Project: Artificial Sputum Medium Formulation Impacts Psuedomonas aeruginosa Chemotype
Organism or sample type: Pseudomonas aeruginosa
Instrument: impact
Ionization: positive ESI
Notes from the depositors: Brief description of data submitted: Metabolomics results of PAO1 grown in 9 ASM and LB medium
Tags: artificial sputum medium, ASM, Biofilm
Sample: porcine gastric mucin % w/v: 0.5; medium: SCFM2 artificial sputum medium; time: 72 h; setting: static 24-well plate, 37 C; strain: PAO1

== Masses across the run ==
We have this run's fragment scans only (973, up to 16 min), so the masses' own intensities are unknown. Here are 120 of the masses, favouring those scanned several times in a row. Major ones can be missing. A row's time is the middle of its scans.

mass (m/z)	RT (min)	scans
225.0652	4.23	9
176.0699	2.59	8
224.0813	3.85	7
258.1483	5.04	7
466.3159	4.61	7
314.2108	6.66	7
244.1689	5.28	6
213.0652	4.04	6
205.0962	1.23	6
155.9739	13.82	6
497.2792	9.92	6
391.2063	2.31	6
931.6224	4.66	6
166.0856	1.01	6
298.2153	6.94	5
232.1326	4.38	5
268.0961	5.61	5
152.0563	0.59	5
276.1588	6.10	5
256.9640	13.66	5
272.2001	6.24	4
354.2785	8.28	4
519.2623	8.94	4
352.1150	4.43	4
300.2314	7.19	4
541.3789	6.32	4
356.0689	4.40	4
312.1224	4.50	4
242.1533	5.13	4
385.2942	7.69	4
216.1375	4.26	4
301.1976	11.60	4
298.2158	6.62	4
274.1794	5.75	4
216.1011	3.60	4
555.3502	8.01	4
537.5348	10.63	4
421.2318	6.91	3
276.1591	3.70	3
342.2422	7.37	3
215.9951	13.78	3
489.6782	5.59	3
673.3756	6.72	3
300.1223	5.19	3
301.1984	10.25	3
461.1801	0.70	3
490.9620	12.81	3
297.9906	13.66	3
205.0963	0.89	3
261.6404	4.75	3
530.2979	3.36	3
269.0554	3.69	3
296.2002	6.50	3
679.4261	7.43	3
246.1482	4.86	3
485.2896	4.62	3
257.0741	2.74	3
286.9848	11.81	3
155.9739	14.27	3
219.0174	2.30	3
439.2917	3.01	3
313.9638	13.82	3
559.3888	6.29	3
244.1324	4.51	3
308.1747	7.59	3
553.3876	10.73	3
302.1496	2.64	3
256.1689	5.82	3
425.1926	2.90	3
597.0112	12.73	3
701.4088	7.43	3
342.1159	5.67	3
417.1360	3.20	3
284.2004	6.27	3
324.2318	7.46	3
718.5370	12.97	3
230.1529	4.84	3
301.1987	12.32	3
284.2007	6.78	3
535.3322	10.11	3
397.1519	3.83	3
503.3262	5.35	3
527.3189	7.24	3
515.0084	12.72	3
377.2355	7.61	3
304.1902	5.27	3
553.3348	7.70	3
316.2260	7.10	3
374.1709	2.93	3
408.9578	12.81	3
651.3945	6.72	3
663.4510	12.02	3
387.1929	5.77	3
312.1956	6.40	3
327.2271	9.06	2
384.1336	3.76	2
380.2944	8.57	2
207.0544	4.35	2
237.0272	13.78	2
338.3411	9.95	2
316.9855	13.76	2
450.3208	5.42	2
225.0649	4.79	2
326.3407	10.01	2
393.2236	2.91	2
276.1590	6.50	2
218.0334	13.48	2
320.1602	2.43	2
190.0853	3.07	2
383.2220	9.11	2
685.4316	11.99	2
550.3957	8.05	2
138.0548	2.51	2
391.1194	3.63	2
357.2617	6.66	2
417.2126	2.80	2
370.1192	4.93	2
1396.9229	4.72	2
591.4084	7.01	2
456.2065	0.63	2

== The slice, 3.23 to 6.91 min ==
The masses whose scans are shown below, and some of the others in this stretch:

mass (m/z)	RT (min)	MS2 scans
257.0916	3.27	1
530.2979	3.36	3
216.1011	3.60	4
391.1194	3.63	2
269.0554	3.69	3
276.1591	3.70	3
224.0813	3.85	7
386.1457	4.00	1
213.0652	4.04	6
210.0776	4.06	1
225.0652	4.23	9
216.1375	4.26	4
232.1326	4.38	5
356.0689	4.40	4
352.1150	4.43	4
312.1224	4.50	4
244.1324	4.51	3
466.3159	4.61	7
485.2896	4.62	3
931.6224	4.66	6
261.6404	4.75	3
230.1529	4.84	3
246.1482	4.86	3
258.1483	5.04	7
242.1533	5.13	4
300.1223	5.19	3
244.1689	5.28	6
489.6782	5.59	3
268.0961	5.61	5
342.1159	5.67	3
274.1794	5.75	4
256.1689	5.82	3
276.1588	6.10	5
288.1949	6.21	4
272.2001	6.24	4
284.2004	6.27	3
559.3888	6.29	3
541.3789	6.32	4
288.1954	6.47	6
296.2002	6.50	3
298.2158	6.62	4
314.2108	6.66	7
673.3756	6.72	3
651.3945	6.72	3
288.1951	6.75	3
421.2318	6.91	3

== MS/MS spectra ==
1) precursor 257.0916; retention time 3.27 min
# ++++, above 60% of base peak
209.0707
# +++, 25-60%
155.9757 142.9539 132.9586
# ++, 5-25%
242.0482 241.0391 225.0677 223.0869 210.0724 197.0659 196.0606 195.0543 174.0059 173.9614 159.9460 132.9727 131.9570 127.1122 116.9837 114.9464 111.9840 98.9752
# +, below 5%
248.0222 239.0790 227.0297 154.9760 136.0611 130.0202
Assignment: Tentative composition C14H13N2O3+. Much of the strong signal is not assigned to this ion.

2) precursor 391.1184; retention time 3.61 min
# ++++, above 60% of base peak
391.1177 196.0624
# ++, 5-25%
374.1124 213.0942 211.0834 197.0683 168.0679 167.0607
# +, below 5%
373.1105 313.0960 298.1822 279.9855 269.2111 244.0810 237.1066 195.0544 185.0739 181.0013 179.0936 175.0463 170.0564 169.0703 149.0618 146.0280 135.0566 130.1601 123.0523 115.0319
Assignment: Possibly a dimer of the ion at 196.0624. Ranked ion formulas (unconfirmed): C14H24N4O5PS+, score 0.08. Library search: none.

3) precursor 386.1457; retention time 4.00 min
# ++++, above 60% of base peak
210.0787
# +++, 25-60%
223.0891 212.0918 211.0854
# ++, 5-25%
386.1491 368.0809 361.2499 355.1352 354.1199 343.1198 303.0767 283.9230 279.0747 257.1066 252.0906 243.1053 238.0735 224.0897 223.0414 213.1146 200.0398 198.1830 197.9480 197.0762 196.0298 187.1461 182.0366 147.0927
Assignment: Precursor loses CH4O to 354.1199. No formula scored well. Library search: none.

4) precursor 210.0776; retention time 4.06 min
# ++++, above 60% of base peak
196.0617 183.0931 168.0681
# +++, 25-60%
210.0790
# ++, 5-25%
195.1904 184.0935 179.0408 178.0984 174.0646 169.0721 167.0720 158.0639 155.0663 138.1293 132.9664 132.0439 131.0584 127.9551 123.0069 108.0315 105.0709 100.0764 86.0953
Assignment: Tentative composition C7H16NO4S+. The call may need more than this one scan. Much of the strong signal is not assigned to this ion.

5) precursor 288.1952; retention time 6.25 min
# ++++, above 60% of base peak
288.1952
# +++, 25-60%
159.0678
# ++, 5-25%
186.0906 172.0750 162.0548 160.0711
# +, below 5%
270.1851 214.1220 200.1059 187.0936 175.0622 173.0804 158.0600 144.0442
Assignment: The ion is C18H26NO2+. (p = 1.00). Class: Quinolines and derivatives.
Peak assignments:
288.1952 C18H26NO2+ (precursor)
186.0906 C12H12NO+
172.0750 C11H10NO+
162.0548 C9H8NO2+
159.0678 C10H9NO+•
158.0600 C10H8NO+
144.0442 C9H6NO+

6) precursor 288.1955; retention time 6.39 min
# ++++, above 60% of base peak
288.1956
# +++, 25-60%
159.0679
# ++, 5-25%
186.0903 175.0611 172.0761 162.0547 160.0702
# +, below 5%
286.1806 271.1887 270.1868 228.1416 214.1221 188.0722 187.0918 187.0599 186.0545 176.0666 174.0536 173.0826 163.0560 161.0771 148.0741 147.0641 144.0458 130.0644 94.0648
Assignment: The ion is C18H26NO2+. (p = 1.00). Class: Quinolines and derivatives.
Peak assignments:
288.1956 C18H26NO2+ (precursor)
214.1221 C14H16NO+ (C4H10O lost)
186.0903 C12H12NO+
172.0761 C11H10NO+
162.0547 C9H8NO2+
159.0679 C10H9NO+•
130.0644 C9H8N+

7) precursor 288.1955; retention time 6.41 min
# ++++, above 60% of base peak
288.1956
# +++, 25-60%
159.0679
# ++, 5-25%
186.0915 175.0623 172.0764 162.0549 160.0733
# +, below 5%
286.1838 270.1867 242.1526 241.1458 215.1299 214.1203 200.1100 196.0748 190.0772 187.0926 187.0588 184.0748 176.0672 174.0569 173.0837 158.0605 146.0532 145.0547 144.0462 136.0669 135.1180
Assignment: The ion is C18H26NO2+. (p = 1.00). Class: Quinolines and derivatives.
Peak assignments:
288.1956 C18H26NO2+ (precursor)
242.1526 C16H20NO+ (C2H6O lost)
186.0915 C12H12NO+
175.0623 C10H9NO2+•
162.0549 C9H8NO2+
159.0679 C10H9NO+•
158.0605 C10H8NO+

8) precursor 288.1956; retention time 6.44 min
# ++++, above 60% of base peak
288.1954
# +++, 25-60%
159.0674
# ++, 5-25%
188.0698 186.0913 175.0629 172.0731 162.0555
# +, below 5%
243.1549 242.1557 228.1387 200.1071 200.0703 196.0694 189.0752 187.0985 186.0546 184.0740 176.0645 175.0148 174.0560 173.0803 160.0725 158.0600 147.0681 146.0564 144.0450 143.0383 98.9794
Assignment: The ion is C18H26NO2+. (p = 1.00).
Peak assignments:
288.1954 C18H26NO2+ (precursor)
200.1071 C13H14NO+ (C5H12O lost)
188.0698 C11H10NO2+
186.0913 C12H12NO+
175.0629 C10H9NO2+•
162.0555 C9H8NO2+
159.0674 C10H9NO+•
144.0450 C9H6NO+

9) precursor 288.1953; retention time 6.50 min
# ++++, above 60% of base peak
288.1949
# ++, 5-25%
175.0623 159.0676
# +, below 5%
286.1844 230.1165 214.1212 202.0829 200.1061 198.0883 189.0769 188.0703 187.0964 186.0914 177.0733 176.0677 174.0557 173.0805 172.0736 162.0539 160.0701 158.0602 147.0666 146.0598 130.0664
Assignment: The ion is C18H26NO2+. (p = 1.00). Class: Quinolines and derivatives.
Peak assignments:
288.1949 C18H26NO2+ (precursor)
214.1212 C14H16NO+ (C4H10O lost)
188.0703 C11H10NO2+
186.0914 C12H12NO+
175.0623 C10H9NO2+•
162.0539 C9H8NO2+
159.0676 C10H9NO+•
146.0598 C9H8NO+

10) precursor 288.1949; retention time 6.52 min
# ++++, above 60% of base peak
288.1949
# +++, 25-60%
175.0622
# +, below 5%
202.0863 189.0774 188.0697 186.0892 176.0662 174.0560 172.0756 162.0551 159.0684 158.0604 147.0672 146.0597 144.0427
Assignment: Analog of 1-Methyl-2-nonylquinolin-4(1H)-one (CCCCCCCCCc1cc(=O)c2ccccc2n1C); mass difference +1.9793, +O -CH2. Likely C18H25NO2, observed as [M+H]+. The scaffold is a hypothesis.
Peak assignments:
288.1949 C18H26NO2+ (precursor)
202.0863 C12H12NO2+ (C6H14 lost)
188.0697 C11H10NO2+
175.0622 C10H9NO2+•
172.0756 C11H10NO+
162.0551 C9H8NO2+
159.0684 C10H9NO+•
158.0604 C10H8NO+
146.0597 C9H8NO+

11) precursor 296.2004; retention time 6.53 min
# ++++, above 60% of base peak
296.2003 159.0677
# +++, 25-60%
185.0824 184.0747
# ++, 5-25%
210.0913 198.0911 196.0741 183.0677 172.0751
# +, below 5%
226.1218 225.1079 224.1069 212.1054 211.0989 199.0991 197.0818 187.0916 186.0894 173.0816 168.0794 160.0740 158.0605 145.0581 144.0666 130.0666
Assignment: The ion is best explained as C20H26NO+.
Peak assignments:
296.2003 C20H26NO+ (precursor)
224.1069 C15H14NO+ (C5H12 lost)
212.1054 C14H14NO+ (C6H12 lost)
210.0913 C14H12NO+ (C6H14 lost)
198.0911 C13H12NO+ (C7H14 lost)
196.0741 C13H10NO+
185.0824 C12H11NO+•
184.0747 C12H10NO+
183.0677 C12H9NO+•
172.0751 C11H10NO+
159.0677 C10H9NO+•
158.0605 C10H8NO+

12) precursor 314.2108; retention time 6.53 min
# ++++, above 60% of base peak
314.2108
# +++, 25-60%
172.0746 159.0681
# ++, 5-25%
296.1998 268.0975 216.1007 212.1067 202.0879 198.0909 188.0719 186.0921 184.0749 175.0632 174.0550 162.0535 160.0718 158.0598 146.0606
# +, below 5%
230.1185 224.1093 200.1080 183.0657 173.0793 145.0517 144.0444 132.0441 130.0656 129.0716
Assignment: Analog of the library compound (CCCCCC=CCc1c(C)c(O)c2ccccc2[n+]1[O-]); mass difference +28.0313, +C2H4. So [M+H]+ of C20H27NO2. The link is tentative.
Peak assignments:
314.2108 C20H28NO2+ (precursor)
296.1998 C20H26NO+ (H2O lost)
216.1007 C13H14NO2+ (C7H14 lost)
212.1067 C14H14NO+
198.0909 C13H12NO+
184.0749 C12H10NO+
175.0632 C10H9NO2+•
174.0550 C10H8NO2+
172.0746 C11H10NO+
159.0681 C10H9NO+•
158.0598 C10H8NO+
146.0606 C9H8NO+
144.0444 C9H6NO+
132.0441 C8H6NO+
130.0656 C9H8N+

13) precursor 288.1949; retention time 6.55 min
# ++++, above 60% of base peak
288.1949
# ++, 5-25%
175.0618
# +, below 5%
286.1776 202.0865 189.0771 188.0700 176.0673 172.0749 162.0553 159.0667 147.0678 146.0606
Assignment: The ion is C18H26NO2+. (p = 1.00).
Peak assignments:
288.1949 C18H26NO2+ (precursor)
188.0700 C11H10NO2+
175.0618 C10H9NO2+•

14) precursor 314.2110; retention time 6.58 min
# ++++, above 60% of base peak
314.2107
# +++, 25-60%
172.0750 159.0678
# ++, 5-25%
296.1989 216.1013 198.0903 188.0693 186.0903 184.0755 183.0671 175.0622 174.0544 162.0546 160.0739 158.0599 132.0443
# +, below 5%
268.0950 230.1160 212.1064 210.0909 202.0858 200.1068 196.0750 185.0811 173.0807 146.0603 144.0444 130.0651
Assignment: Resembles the [M+H]+ spectrum of a known compound (CCCCCC=CCc1c(C)c(O)c2ccccc2[n+]1[O-], m/z 286.1802); the precursor differs by +C2H4. So [M+H]+ of C20H27NO2. Treat the relationship as a lead only.
Peak assignments:
314.2107 C20H28NO2+ (precursor)
296.1989 C20H26NO+ (H2O lost)
230.1160 C14H16NO2+ (C6H12 lost)
216.1013 C13H14NO2+ (C7H14 lost)
212.1064 C14H14NO+
202.0858 C12H12NO2+
200.1068 C13H14NO+
198.0903 C13H12NO+
188.0693 C11H10NO2+
186.0903 C12H12NO+
184.0755 C12H10NO+
183.0671 C12H9NO+•
175.0622 C10H9NO2+•
174.0544 C10H8NO2+
172.0750 C11H10NO+
162.0546 C9H8NO2+
159.0678 C10H9NO+•
158.0599 C10H8NO+
146.0603 C9H8NO+
144.0444 C9H6NO+
132.0443 C8H6NO+
130.0651 C9H8N+

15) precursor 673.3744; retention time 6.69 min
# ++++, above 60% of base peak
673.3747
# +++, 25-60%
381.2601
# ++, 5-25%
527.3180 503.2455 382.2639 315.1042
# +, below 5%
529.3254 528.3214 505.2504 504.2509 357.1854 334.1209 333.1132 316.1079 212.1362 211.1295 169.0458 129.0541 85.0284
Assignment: [M+Na]+ of C32H58O13; a weak lead is Rha-Rha-C10-C10, CCCCCCCC(CC(=O)O)OC(=O)CC(CCCCCCC)OC1OC(C)C(O)C(O)C1OC1OC(C)C(O)C(O)C1O or something close to it. (p = 0.67).
Peak assignments:
673.3747 C32H58NaO13+ (precursor)
527.3180 C26H48NaO9+
381.2601 C20H38NaO5+
357.1854 C25H25O2+
315.1042 C12H20NaO8+
211.1295 C10H20NaO3+
169.0458 C6H10NaO4+
129.0541 C6H9O3+
85.0284 C4H5O2+

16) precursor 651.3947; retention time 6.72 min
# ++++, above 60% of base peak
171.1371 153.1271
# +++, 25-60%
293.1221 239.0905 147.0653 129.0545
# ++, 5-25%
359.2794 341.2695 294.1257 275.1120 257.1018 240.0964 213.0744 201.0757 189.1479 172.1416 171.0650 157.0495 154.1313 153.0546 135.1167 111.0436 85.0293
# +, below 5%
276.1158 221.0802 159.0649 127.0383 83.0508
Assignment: Comes out with scan 15, and together they fit one molecule, C32H58O13, as [M+Na]+ there and [M+H]+ here. That would make the ion C32H59O13+.
Candidates for C32H58O13 [M+H]+, with the chance of each:
Rha-Rha-C10-C10, CCCCCCCC(CC(=O)O)OC(=O)CC(CCCCCCC)OC1OC(C)C(O)C(O)C1OC1OC(C)C(O)C(O)C1O: 0.49
CCCCCCCC(CC(=O)O)OC(=O)CC(CCCCCCC)OC1OC(C)C(O)C(OC2OC(C)C(O)C(O)C2O)C1O: 0.08
none of these: 0.43
Peak assignments:
359.2794 C20H39O5+
341.2695 C20H37O4+
293.1221 C12H21O8+
275.1120 C12H19O7+
257.1018 C12H17O6+
239.0905 C12H15O5+
213.0744 C10H13O5+
201.0757 C9H13O5+
189.1479 C10H21O3+
171.1371 C10H19O2+
171.0650 C8H11O4+
157.0495 C7H9O4+
153.1271 C10H17O+
153.0546 C8H9O3+
147.0653 C6H11O4+
135.1167 C10H15+
129.0545 C6H9O3+
111.0436 C6H7O2+

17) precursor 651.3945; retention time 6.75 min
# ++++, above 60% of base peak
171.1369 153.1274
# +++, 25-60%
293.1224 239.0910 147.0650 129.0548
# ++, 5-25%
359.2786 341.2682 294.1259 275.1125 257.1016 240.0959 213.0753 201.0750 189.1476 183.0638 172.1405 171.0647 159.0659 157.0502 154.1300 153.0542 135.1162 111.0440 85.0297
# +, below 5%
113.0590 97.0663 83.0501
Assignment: Appears at about the same time as scan 15, and the two masses fit one molecule, C32H58O13, as [M+Na]+ there and [M+H]+ here. The ion is then C32H59O13+.
Candidates for C32H58O13 [M+H]+, with the chance of each:
Rha-Rha-C10-C10, CCCCCCCC(CC(=O)O)OC(=O)CC(CCCCCCC)OC1OC(C)C(O)C(O)C1OC1OC(C)C(O)C(O)C1O: 0.49
CCCCCCCC(CC(=O)O)OC(=O)CC(CCCCCCC)OC1OC(C)C(O)C(OC2OC(C)C(O)C(O)C2O)C1O: 0.08
none of these: 0.43
Peak assignments:
359.2786 C20H39O5+
341.2682 C20H37O4+
293.1224 C12H21O8+
275.1125 C12H19O7+
257.1016 C12H17O6+
239.0910 C12H15O5+
213.0753 C10H13O5+
201.0750 C9H13O5+
189.1476 C10H21O3+
183.0638 C9H11O4+
171.1369 C10H19O2+
171.0647 C8H11O4+
153.1274 C10H17O+
153.0542 C8H9O3+
147.0650 C6H11O4+
135.1162 C10H15+
129.0548 C6H9O3+
111.0440 C6H7O2+

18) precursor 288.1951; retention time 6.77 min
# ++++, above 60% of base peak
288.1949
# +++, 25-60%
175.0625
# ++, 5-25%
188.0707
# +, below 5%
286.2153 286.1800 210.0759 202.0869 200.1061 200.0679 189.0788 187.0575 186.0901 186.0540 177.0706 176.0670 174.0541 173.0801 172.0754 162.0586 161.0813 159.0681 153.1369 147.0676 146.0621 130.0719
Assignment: The ion is C18H26NO2+. (p = 1.00).
Peak assignments:
288.1949 C18H26NO2+ (precursor)
202.0869 C12H12NO2+ (C6H14 lost)
188.0707 C11H10NO2+
175.0625 C10H9NO2+•
174.0541 C10H8NO2+
172.0754 C11H10NO+
159.0681 C10H9NO+•

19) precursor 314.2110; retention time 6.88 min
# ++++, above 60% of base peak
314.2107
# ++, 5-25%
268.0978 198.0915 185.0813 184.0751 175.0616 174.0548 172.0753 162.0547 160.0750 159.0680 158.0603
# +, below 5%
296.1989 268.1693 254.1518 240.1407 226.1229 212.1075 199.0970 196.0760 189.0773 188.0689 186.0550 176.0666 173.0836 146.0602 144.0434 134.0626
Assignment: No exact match. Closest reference: a known compound, CCCCCC=CCc1c(C)c(O)c2ccccc2[n+]1[O-] ([M+H]+ 286.1802), shifted by +28.0313 (+C2H4). Likely C20H27NO2, observed as [M+H]+. Treat the relationship as a lead only.
Peak assignments:
314.2107 C20H28NO2+ (precursor)
296.1989 C20H26NO+ (H2O lost)
268.1693 C18H22NO+ (C2H6O lost)
226.1229 C15H16NO+ (C5H12O lost)
212.1075 C14H14NO+
198.0915 C13H12NO+
189.0773 C11H11NO2+•
186.0550 C11H8NO2+
184.0751 C12H10NO+
175.0616 C10H9NO2+•
174.0548 C10H8NO2+
172.0753 C11H10NO+
162.0547 C9H8NO2+
160.0750 C10H10NO+
159.0680 C10H9NO+•
158.0603 C10H8NO+
146.0602 C9H8NO+
144.0434 C9H6NO+

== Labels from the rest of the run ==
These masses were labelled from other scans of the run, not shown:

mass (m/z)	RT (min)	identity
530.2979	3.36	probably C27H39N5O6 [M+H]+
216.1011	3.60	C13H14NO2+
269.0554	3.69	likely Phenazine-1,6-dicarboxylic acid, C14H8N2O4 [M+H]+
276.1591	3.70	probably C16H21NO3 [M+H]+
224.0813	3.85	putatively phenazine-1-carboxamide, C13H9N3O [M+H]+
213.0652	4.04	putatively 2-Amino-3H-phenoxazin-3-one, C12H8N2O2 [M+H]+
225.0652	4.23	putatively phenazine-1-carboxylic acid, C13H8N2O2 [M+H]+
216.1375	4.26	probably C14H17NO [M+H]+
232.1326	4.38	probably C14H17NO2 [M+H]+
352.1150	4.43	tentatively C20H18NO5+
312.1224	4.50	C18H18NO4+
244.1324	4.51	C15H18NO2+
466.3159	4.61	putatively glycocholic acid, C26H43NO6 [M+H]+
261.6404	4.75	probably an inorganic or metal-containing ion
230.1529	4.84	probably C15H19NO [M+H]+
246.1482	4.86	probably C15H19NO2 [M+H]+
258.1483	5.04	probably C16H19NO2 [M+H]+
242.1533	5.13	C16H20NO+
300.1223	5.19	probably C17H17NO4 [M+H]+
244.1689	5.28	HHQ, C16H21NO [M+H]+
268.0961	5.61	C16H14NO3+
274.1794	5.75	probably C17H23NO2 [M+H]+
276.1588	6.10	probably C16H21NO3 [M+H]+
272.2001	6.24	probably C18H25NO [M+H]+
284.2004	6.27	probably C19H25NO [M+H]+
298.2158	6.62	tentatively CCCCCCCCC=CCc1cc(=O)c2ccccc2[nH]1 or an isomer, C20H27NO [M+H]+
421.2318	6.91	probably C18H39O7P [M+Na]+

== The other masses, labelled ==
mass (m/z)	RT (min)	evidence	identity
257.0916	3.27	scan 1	tentatively C14H13N2O3+ (the spectrum may be mixed)
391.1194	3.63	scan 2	unknown
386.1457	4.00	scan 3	unknown
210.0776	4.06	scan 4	tentatively C7H16NO4S+ (the spectrum may be mixed)
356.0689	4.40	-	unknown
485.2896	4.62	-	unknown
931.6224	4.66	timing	probably [2M+H]+ of the molecule that gives 466.3159 (putatively glycocholic acid)
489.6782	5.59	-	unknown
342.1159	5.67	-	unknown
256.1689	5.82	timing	probably [M+H-H2O]+ of the molecule that gives 274.1794 (C17H23NO2)
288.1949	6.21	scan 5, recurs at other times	C18H26NO2+ (perhaps background, or a peak's tail)
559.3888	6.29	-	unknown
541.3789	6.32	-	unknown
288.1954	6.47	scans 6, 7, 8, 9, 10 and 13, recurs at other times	probably C18H25NO2 [M+H]+ (perhaps background, or a peak's tail)
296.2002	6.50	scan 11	C20H26NO+
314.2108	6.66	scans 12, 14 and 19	probably C20H27NO2 [M+H]+
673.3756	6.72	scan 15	tentatively Rha-Rha-C10-C10 or an isomer, C32H58O13 [M+Na]+
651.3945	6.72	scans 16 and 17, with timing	probably [M+H]+ of the molecule that gives 673.3756 (tentatively Rha-Rha-C10-C10 or an isomer)
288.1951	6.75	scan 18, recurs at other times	C18H26NO2+ (perhaps background, or a peak's tail)

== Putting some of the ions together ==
- At 4.61 min, 2 masses probably come from one molecule, putatively glycocholic acid (C26H43NO6): 466.3159 [M+H]+ and 931.6224 [2M+H]+.
- At 5.75 min, 2 masses probably come from one molecule, C17H23NO2: 274.1794 [M+H]+ and 256.1689 [M+H-H2O]+.
- At 6.72 min, 2 masses probably come from one molecule, tentatively Rha-Rha-C10-C10 or an isomer (C32H58O13): 673.3756 [M+Na]+ and 651.3945 [M+H]+.